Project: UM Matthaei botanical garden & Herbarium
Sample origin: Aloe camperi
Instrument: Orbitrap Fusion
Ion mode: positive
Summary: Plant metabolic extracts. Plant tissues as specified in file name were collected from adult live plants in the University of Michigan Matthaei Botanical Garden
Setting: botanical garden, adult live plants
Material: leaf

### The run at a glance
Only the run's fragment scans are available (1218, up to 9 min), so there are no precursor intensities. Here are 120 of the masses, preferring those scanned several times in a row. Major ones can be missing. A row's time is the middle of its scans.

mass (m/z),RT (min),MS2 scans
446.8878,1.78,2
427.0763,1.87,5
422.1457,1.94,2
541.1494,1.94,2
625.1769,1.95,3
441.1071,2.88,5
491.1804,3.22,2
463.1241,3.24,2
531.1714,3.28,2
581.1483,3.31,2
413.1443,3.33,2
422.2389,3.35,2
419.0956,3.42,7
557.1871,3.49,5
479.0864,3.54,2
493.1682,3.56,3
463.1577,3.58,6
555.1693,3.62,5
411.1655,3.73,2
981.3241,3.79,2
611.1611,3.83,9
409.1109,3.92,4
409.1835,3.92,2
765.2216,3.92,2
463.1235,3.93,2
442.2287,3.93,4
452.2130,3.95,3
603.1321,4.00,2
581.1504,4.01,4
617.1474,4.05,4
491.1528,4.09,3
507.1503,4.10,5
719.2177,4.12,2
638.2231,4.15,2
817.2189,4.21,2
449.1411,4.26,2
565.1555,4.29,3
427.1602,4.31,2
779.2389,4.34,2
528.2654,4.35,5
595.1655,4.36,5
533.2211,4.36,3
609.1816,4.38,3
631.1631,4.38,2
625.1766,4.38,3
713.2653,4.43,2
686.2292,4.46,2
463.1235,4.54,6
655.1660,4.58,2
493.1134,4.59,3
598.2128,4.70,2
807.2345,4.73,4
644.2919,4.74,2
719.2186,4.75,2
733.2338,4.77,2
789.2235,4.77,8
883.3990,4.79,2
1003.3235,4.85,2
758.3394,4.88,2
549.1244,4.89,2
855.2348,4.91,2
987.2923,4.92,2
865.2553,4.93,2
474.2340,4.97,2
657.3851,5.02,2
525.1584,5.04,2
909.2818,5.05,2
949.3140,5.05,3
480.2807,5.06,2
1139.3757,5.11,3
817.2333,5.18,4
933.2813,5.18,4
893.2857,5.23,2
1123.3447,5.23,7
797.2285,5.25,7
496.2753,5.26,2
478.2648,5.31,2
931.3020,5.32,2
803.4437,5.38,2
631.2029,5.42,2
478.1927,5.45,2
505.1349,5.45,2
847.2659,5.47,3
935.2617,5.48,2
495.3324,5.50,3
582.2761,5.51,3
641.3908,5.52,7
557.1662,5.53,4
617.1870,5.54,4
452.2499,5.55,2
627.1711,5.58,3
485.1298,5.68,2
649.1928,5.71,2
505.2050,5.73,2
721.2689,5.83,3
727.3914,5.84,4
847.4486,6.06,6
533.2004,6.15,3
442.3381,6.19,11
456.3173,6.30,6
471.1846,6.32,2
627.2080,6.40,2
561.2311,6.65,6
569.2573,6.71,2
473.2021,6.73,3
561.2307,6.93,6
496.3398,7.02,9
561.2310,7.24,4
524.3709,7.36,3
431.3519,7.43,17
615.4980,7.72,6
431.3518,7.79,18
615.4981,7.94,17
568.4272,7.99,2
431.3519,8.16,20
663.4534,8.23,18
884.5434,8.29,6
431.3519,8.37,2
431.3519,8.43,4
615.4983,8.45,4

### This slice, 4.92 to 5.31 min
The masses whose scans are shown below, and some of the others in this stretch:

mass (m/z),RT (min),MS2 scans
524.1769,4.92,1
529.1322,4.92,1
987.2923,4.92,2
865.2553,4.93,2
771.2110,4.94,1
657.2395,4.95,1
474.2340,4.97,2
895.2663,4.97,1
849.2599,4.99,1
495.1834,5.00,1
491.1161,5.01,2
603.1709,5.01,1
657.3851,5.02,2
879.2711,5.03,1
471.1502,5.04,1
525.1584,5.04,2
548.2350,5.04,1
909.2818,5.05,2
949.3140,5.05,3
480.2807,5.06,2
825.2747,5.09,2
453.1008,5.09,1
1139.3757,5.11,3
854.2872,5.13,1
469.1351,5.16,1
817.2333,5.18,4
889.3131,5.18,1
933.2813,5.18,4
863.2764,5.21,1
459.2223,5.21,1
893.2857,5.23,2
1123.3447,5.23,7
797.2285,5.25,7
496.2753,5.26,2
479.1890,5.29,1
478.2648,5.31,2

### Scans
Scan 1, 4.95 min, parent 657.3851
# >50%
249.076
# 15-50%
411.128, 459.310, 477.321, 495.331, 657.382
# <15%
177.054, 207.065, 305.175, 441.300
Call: Tentative composition C34H57O12+. (p = 0.73).
Peaks: 177.054 C10H9O3+; 207.065 C11H11O4+; 249.076 C13H13O5+; 305.175 C18H25O4+; 459.310 C28H43O5+; 477.321 C28H45O6+; 495.331 C28H47O7+; 657.382 C34H57O12+ (precursor)

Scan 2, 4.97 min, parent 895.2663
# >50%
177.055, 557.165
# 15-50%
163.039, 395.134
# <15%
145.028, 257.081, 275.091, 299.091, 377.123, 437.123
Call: Tentative composition C44H47O20+. (p = 0.69).
Peaks: 145.028 C9H5O2+; 163.039 C9H7O3+; 177.055 C10H9O3+; 257.081 C15H13O4+; 275.091 C15H15O5+; 299.091 C17H15O5+; 377.123 C19H21O8+; 395.134 C19H23O9+; 437.123 C24H21O8+; 557.165 C28H29O12+

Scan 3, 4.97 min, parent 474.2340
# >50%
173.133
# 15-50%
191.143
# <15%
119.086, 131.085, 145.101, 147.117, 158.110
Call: Likely formula C22H32O10 ([M+NH4]+, ion C22H36NO10+). (p = 0.94).
Peaks: 119.086 C9H11+; 131.085 C10H11+; 145.101 C11H13+; 147.117 C11H15+; 173.133 C13H17+; 191.143 C13H19O+

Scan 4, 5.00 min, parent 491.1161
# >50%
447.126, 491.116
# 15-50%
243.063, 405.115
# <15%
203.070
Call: Likely formula C21H24O12 ([M+Na]+, ion C21H24NaO12+). (p = 0.95).
Peaks: 203.070 C12H11O3+; 243.063 C12H12NaO4+; 405.115 C18H22NaO9+ loss of C3H2O3; 447.126 C20H24NaO10+ loss of CO2; 491.116 C21H24NaO12+ (precursor)

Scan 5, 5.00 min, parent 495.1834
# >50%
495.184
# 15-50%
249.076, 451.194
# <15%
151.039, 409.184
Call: Tentative composition C22H32NaO11+. (p = 0.74).
Peaks: 151.039 C8H7O3+; 249.076 C13H13O5+; 409.184 C19H30NaO8+ loss of C3H2O3; 451.194 C21H32NaO9+ loss of CO2; 495.184 C22H32NaO11+ (precursor)

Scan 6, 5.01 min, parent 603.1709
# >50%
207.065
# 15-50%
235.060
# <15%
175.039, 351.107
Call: Ion C29H31O14+; neutral C29H30O14, RDBE 15; structure open.
Peaks: 175.039 C10H7O3+; 207.065 C11H11O4+; 235.060 C12H11O5+; 351.107 C17H19O8+

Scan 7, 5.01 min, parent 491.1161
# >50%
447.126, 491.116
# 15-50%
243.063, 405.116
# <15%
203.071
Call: Likely formula C21H24O12 ([M+Na]+, ion C21H24NaO12+). (p = 0.95).
Peaks: 203.071 C12H11O3+; 243.063 C12H12NaO4+; 405.116 C18H22NaO9+ loss of C3H2O3; 447.126 C20H24NaO10+ loss of CO2; 491.116 C21H24NaO12+ (precursor)

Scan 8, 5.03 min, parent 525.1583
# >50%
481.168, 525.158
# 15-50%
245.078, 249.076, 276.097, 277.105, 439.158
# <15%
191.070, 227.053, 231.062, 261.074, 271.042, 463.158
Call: Likely formula C22H30O13 ([M+Na]+, ion C22H30NaO13+). (p = 0.99).
Peaks: 191.070 C11H11O3+; 227.053 C8H12NaO6+; 231.062 C11H12NaO4+; 245.078 C12H14NaO4+; 249.076 C13H13O5+; 261.074 C12H14NaO5+; 271.042 C9H12NaO8+; 276.097 C13H17NaO5+•; 277.105 C13H18NaO5+; 439.158 C19H28NaO10+ loss of C3H2O3; 463.158 C21H28NaO10+ loss of CH2O3; 481.168 C21H30NaO11+ loss of CO2; 525.158 C22H30NaO13+ (precursor)

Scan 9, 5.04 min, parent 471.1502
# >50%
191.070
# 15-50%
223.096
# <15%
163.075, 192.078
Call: Tentative composition C21H27O12+. This scan alone may not settle the call. (p = 0.86).
Peaks: 163.075 C10H11O2+; 191.070 C11H11O3+; 192.078 C11H12O3+•; 223.096 C12H15O4+

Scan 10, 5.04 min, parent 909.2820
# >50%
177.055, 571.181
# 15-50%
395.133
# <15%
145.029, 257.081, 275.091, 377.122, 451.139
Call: Tentative composition C43H50NaO20+. This ion alone may not settle the call. (p = 0.56).
Peaks: 145.029 C9H5O2+; 177.055 C10H9O3+; 257.081 C15H13O4+; 275.091 C15H15O5+

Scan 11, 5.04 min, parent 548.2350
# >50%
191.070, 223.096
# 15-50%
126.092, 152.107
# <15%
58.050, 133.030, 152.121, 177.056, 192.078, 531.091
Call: Tentative composition C24H38NO13+. This scan alone may not settle the call. (p = 0.77).
Peaks: 152.107 C9H14NO+; 191.070 C11H11O3+; 223.096 C12H15O4+

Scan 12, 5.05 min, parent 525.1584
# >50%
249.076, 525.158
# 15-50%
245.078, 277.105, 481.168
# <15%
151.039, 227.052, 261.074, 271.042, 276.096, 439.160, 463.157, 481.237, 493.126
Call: Likely formula C22H30O13 ([M+Na]+, ion C22H30NaO13+). (p = 0.99).
Peaks: 151.039 C8H7O3+; 227.052 C8H12NaO6+; 245.078 C12H14NaO4+; 249.076 C13H13O5+; 261.074 C12H14NaO5+; 271.042 C9H12NaO8+; 276.096 C13H17NaO5+•; 277.105 C13H18NaO5+; 463.157 C21H28NaO10+ loss of CH2O3; 481.168 C21H30NaO11+ loss of CO2; 525.158 C22H30NaO13+ (precursor)

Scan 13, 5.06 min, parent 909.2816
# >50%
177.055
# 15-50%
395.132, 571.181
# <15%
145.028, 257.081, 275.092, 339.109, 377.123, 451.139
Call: Tentative composition C43H50NaO20+. This ion alone may not settle the call. (p = 0.62).
Peaks: 145.028 C9H5O2+; 177.055 C10H9O3+; 257.081 C15H13O4+; 275.092 C15H15O5+; 339.109 C16H19O8+

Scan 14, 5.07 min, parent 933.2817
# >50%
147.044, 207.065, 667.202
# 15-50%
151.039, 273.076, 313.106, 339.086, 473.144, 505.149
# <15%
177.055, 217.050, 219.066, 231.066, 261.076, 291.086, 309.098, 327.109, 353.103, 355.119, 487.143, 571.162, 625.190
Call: Likely formula C47H48O20 ([M+H]+, ion C47H49O20+). (p = 0.85).
Peaks: 147.044 C9H7O2+; 151.039 C8H7O3+; 177.055 C10H9O3+; 207.065 C11H11O4+; 217.050 C12H9O4+; 219.066 C12H11O4+; 231.066 C13H11O4+; 261.076 C14H13O5+; 273.076 C15H13O5+; 291.086 C15H15O6+; 309.098 C15H17O7+; 313.106 C18H17O5+; 327.109 C15H19O8+; 339.086 C19H15O6+; 353.103 C20H17O6+; 355.119 C20H19O6+; 473.144 C24H25O10+; 487.143 C21H27O13+; 505.149 C28H25O9+; 571.162 C32H27O10+; 625.190 C32H33O13+; 667.202 C34H35O14+

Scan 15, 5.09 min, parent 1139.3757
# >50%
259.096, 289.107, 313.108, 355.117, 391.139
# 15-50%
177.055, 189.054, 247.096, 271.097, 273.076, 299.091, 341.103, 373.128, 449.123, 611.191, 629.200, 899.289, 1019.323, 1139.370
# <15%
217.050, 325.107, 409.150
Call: Likely formula C25H34O14 ([2M+Na]+, ion C50H68NaO28+). This ion alone may not settle the call. (p = 0.78).
Peaks: 177.055 C10H9O3+; 189.054 C11H9O3+; 217.050 C12H9O4+; 247.096 C14H15O4+; 259.096 C15H15O4+; 271.097 C16H15O4+; 273.076 C15H13O5+; 289.107 C16H17O5+; 299.091 C17H15O5+; 313.108 C18H17O5+; 325.107 C19H17O5+; 341.103 C19H17O6+; 409.150 C20H25O9+; 629.200 C33H34NaO11+; 1139.370 C50H68NaO28+ (precursor)

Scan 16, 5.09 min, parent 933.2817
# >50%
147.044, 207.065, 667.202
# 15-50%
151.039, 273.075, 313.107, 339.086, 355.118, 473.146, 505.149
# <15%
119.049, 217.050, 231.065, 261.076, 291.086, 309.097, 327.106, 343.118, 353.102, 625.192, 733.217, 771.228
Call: Likely formula C47H48O20 ([M+H]+, ion C47H49O20+). (p = 0.85).
Peaks: 119.049 C8H7O+; 147.044 C9H7O2+; 151.039 C8H7O3+; 207.065 C11H11O4+; 217.050 C12H9O4+; 231.065 C13H11O4+; 261.076 C14H13O5+; 273.075 C15H13O5+; 291.086 C15H15O6+; 309.097 C15H17O7+; 313.107 C18H17O5+; 339.086 C19H15O6+; 343.118 C19H19O6+; 353.102 C20H17O6+; 355.118 C20H19O6+; 473.146 C24H25O10+; 505.149 C28H25O9+; 625.192 C32H33O13+; 667.202 C34H35O14+; 733.217 C31H41O20+; 771.228 C41H39O15+

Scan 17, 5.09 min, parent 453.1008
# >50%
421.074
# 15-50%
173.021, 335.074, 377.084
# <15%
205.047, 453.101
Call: Tentative composition C18H22NaO12+. This ion alone may not settle the call. (p = 0.63).
Peaks: 173.021 C8H6NaO3+; 205.047 C9H10NaO4+; 335.074 C14H16NaO8+; 377.084 C16H18NaO9+ loss of C2H4O3; 421.074 C17H18NaO11+ loss of CH4O; 453.101 C18H22NaO12+ (precursor)

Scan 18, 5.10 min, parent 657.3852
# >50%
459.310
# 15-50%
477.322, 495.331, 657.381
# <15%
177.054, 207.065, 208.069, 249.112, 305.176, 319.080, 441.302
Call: Tentative composition C34H57O12+. (p = 0.87).
Peaks: 177.054 C10H9O3+; 207.065 C11H11O4+; 249.112 C14H17O4+; 305.176 C18H25O4+; 319.080 C16H15O7+; 459.310 C28H43O5+; 477.322 C28H45O6+; 495.331 C28H47O7+; 657.381 C34H57O12+ (precursor)

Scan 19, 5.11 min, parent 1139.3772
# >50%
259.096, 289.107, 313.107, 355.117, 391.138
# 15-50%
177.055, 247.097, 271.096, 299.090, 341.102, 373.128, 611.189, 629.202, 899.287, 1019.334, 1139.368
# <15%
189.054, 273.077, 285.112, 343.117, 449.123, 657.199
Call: Likely formula C25H34O14 ([2M+Na]+, ion C50H68NaO28+). This ion alone may not settle the call. (p = 0.72).
Peaks: 177.055 C10H9O3+; 189.054 C11H9O3+; 247.097 C14H15O4+; 259.096 C15H15O4+; 273.077 C15H13O5+; 285.112 C17H17O4+; 289.107 C16H17O5+; 313.107 C18H17O5+; 341.102 C19H17O6+; 629.202 C33H34NaO11+; 657.199 C27H38NaO17+; 1019.334 C46H60NaO24+; 1139.368 C50H68NaO28+ (precursor)

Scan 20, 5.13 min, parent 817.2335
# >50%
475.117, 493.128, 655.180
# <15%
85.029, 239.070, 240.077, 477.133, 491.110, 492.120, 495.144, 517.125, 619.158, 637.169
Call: Tentative composition C42H41O17+. (p = 0.83).
Peaks: 85.029 C4H5O2+; 239.070 C15H11O3+; 475.117 C30H19O6+; 477.133 C30H21O6+; 491.110 C30H19O7+; 493.128 C30H21O7+; 495.144 C30H23O7+; 619.158 C36H27O10+; 637.169 C36H29O11+; 655.180 C36H31O12+

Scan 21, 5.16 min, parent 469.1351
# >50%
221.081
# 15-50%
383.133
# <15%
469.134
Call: Tentative composition C21H25O12+. (p = 0.70).
Peaks: 221.081 C12H13O4+; 383.133 C18H23O9+ loss of C3H2O3; 469.134 C21H25O12+ (precursor)

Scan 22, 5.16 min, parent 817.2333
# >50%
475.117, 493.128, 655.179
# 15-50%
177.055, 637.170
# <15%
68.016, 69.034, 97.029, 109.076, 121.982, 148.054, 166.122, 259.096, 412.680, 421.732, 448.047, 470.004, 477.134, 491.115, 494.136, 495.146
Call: Tentative composition C42H41O17+. (p = 0.83).
Peaks: 69.034 C4H5O+; 97.029 C5H5O2+; 177.055 C10H9O3+; 259.096 C15H15O4+; 475.117 C30H19O6+; 477.134 C30H21O6+; 491.115 C30H19O7+; 493.128 C30H21O7+; 495.146 C30H23O7+; 637.170 C36H29O11+; 655.179 C36H31O12+

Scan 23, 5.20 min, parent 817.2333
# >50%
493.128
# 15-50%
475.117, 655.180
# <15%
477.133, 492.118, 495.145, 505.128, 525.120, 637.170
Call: Tentative composition C42H41O17+. (p = 0.83).
Peaks: 475.117 C30H19O6+; 477.133 C30H21O6+; 493.128 C30H21O7+; 495.145 C30H23O7+; 505.128 C31H21O7+; 525.120 C30H21O9+; 637.170 C36H29O11+; 655.180 C36H31O12+

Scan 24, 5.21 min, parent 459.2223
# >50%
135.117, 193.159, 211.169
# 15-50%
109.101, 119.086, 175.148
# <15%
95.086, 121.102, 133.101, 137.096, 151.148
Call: Tentatively CC1=CC(=O)CC(C)(C)C1CCC(C)OC1OC(COC(=O)CC(=O)O)C(O)C(O)C1O or a related isomer (C22H34O10, [M+H]+). (p = 0.70).
Peaks: 95.086 C7H11+; 109.101 C8H13+; 119.086 C9H11+; 121.102 C9H13+; 133.101 C10H13+; 135.117 C10H15+; 137.096 C9H13O+; 151.148 C11H19+; 175.148 C13H19+; 193.159 C13H21O+; 211.169 C13H23O2+

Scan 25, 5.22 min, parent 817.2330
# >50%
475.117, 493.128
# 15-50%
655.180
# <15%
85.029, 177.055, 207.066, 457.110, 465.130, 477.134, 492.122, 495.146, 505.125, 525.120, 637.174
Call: Tentative composition C42H41O17+. (p = 0.83).
Peaks: 85.029 C4H5O2+; 177.055 C10H9O3+; 207.066 C11H11O4+; 457.110 C30H17O5+; 475.117 C30H19O6+; 477.134 C30H21O6+; 493.128 C30H21O7+; 495.146 C30H23O7+; 525.120 C30H21O9+; 637.174 C36H29O11+; 655.180 C36H31O12+

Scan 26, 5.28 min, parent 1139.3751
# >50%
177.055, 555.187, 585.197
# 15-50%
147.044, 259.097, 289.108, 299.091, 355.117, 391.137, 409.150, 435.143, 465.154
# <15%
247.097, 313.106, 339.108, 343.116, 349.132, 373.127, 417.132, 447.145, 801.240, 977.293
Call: Likely formula C25H34O14 ([2M+Na]+, ion C50H68NaO28+). This ion alone may not settle the call. (p = 0.81).
Peaks: 147.044 C9H7O2+; 177.055 C10H9O3+; 247.097 C14H15O4+; 259.097 C15H15O4+; 289.108 C16H17O5+; 299.091 C17H15O5+; 339.108 C16H19O8+; 343.116 C17H20NaO6+; 373.127 C18H22NaO7+; 391.137 C18H24NaO8+; 409.150 C20H25O9+; 447.145 C26H23O7+; 801.240 C33H46NaO21+; 977.293 C43H54NaO24+

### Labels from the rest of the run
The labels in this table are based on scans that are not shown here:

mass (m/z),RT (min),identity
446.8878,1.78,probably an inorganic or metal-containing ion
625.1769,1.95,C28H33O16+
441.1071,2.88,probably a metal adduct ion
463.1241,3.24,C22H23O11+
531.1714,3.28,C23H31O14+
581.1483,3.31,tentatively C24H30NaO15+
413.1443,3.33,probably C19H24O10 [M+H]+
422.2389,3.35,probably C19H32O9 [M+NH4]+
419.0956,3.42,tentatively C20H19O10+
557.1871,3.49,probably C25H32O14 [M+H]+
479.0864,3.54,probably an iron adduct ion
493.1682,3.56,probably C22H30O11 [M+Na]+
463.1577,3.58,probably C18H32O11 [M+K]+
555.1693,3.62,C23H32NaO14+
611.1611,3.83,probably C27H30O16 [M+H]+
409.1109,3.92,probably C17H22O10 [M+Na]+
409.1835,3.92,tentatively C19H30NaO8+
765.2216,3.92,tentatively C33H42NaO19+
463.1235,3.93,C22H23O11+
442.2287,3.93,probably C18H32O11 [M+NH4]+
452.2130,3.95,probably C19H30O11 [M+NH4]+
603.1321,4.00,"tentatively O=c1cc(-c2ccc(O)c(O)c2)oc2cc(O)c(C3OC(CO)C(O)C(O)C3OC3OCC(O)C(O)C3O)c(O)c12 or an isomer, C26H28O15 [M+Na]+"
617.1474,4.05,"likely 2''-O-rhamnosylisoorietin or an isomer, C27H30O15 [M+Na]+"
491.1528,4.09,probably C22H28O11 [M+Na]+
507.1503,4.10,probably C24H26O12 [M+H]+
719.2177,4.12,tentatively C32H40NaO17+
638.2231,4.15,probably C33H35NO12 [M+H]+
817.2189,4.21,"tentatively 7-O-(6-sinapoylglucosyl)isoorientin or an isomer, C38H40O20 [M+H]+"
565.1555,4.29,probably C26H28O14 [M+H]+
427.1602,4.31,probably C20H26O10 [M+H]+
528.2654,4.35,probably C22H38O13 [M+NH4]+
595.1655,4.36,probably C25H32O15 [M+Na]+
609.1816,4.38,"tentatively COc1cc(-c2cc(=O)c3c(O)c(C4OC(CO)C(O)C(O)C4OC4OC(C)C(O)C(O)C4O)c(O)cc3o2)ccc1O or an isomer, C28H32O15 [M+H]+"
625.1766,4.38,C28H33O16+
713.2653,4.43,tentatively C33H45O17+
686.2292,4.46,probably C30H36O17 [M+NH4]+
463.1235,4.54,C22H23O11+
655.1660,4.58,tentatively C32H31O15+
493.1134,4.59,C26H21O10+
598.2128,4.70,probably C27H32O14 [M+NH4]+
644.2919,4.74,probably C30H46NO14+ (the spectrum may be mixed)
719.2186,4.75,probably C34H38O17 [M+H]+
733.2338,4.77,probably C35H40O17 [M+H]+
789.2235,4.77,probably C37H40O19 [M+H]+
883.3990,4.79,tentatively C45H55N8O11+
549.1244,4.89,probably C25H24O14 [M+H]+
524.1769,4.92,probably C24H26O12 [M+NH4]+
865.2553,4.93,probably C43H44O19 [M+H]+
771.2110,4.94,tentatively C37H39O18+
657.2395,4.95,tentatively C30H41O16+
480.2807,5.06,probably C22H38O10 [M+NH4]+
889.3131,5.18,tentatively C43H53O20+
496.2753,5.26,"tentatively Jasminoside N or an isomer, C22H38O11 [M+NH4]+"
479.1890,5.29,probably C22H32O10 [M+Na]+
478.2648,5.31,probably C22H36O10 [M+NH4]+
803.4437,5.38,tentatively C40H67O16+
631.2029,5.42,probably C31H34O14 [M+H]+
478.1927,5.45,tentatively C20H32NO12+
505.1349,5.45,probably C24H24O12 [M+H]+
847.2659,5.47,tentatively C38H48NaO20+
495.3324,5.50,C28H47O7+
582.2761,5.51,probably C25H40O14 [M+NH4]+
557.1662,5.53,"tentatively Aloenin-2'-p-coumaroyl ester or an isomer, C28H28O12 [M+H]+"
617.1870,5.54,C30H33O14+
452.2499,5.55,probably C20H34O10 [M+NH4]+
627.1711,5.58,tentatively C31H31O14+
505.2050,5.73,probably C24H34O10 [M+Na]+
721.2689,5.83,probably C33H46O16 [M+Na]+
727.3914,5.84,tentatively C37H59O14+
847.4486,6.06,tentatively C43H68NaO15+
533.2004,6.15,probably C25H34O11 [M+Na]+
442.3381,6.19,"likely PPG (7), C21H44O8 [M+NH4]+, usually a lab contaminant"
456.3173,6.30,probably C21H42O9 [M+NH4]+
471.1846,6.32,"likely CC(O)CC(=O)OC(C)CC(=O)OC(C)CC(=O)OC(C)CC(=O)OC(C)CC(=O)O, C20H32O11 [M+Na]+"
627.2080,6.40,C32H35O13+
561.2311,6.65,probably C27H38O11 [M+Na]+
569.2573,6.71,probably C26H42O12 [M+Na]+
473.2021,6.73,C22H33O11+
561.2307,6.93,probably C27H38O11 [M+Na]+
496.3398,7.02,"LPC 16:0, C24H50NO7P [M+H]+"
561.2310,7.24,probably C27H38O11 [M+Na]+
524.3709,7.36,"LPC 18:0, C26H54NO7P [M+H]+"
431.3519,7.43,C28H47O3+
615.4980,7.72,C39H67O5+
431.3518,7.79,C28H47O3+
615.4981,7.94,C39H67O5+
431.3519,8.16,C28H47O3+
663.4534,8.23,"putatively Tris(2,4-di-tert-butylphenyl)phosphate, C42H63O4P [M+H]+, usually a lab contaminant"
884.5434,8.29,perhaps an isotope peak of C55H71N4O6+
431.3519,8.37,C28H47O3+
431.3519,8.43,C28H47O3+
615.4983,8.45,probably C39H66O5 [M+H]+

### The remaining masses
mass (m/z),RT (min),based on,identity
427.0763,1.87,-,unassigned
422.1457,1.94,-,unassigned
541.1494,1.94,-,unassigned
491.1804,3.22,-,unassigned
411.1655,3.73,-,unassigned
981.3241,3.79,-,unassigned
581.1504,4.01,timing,probably [M+H]+ of the molecule that gives 603.1321 (C26H28O15)
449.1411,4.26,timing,probably [M+Na]+ of the molecule that gives 427.1602 (C20H26O10)
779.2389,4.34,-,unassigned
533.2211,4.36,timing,probably [M+Na]+ of the molecule that gives 528.2654 (C22H38O13)
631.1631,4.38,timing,probably [M+Na]+ of the molecule that gives 609.1816 (C28H32O15)
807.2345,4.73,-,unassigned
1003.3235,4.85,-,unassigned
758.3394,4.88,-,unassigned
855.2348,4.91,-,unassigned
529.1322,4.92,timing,probably [M+Na]+ of the molecule that gives 524.1769 (C24H26O12)
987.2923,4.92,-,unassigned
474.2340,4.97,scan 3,probably C22H32O10 [M+NH4]+
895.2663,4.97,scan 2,tentatively C44H47O20+
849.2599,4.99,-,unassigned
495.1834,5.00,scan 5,tentatively C22H32NaO11+
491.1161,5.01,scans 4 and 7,probably C21H24O12 [M+Na]+
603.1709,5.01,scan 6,C29H31O14+
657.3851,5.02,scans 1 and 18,tentatively C34H57O12+
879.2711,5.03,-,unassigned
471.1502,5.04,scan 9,tentatively C21H27O12+
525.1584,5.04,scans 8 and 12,probably C22H30O13 [M+Na]+
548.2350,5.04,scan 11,tentatively C24H38NO13+
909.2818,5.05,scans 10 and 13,tentatively C43H50NaO20+
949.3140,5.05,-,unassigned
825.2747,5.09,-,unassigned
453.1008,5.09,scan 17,tentatively C18H22NaO12+
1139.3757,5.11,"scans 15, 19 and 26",probably C25H34O14 [2M+Na]+
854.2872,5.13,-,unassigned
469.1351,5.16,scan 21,tentatively C21H25O12+
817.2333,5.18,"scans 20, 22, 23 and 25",tentatively C42H41O17+
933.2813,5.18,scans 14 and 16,probably C47H48O20 [M+H]+
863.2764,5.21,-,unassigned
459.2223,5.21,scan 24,"tentatively CC1=CC(=O)CC(C)(C)C1CCC(C)OC1OC(COC(=O)CC(=O)O)C(O)C(O)C1O or an isomer, C22H34O10 [M+H]+"
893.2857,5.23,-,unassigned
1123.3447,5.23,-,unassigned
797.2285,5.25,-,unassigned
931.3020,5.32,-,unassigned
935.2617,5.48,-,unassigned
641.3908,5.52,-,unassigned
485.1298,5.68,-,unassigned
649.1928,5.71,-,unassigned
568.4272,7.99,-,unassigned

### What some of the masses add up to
- At 4.00 min, 2 masses probably come from one molecule, tentatively O=c1cc(-c2ccc(O)c(O)c2)oc2cc(O)c(C3OC(CO)C(O)C(O)C3OC3OCC(O)C(O)C3O)c(O)c12 or an isomer (C26H28O15): 603.1321 [M+Na]+ and 581.1504 [M+H]+.
- At 4.31 min, 2 masses probably come from one molecule, C20H26O10: 427.1602 [M+H]+ and 449.1411 [M+Na]+.
- At 4.35 min, 2 masses probably come from one molecule, C22H38O13: 528.2654 [M+NH4]+ and 533.2211 [M+Na]+.
- At 4.38 min, 2 masses probably come from one molecule, tentatively COc1cc(-c2cc(=O)c3c(O)c(C4OC(CO)C(O)C(O)C4OC4OC(C)C(O)C(O)C4O)c(O)cc3o2)ccc1O or an isomer (C28H32O15): 609.1816 [M+H]+ and 631.1631 [M+Na]+.
- At 4.92 min, 2 masses probably come from one molecule, C24H26O12: 524.1769 [M+NH4]+ and 529.1322 [M+Na]+.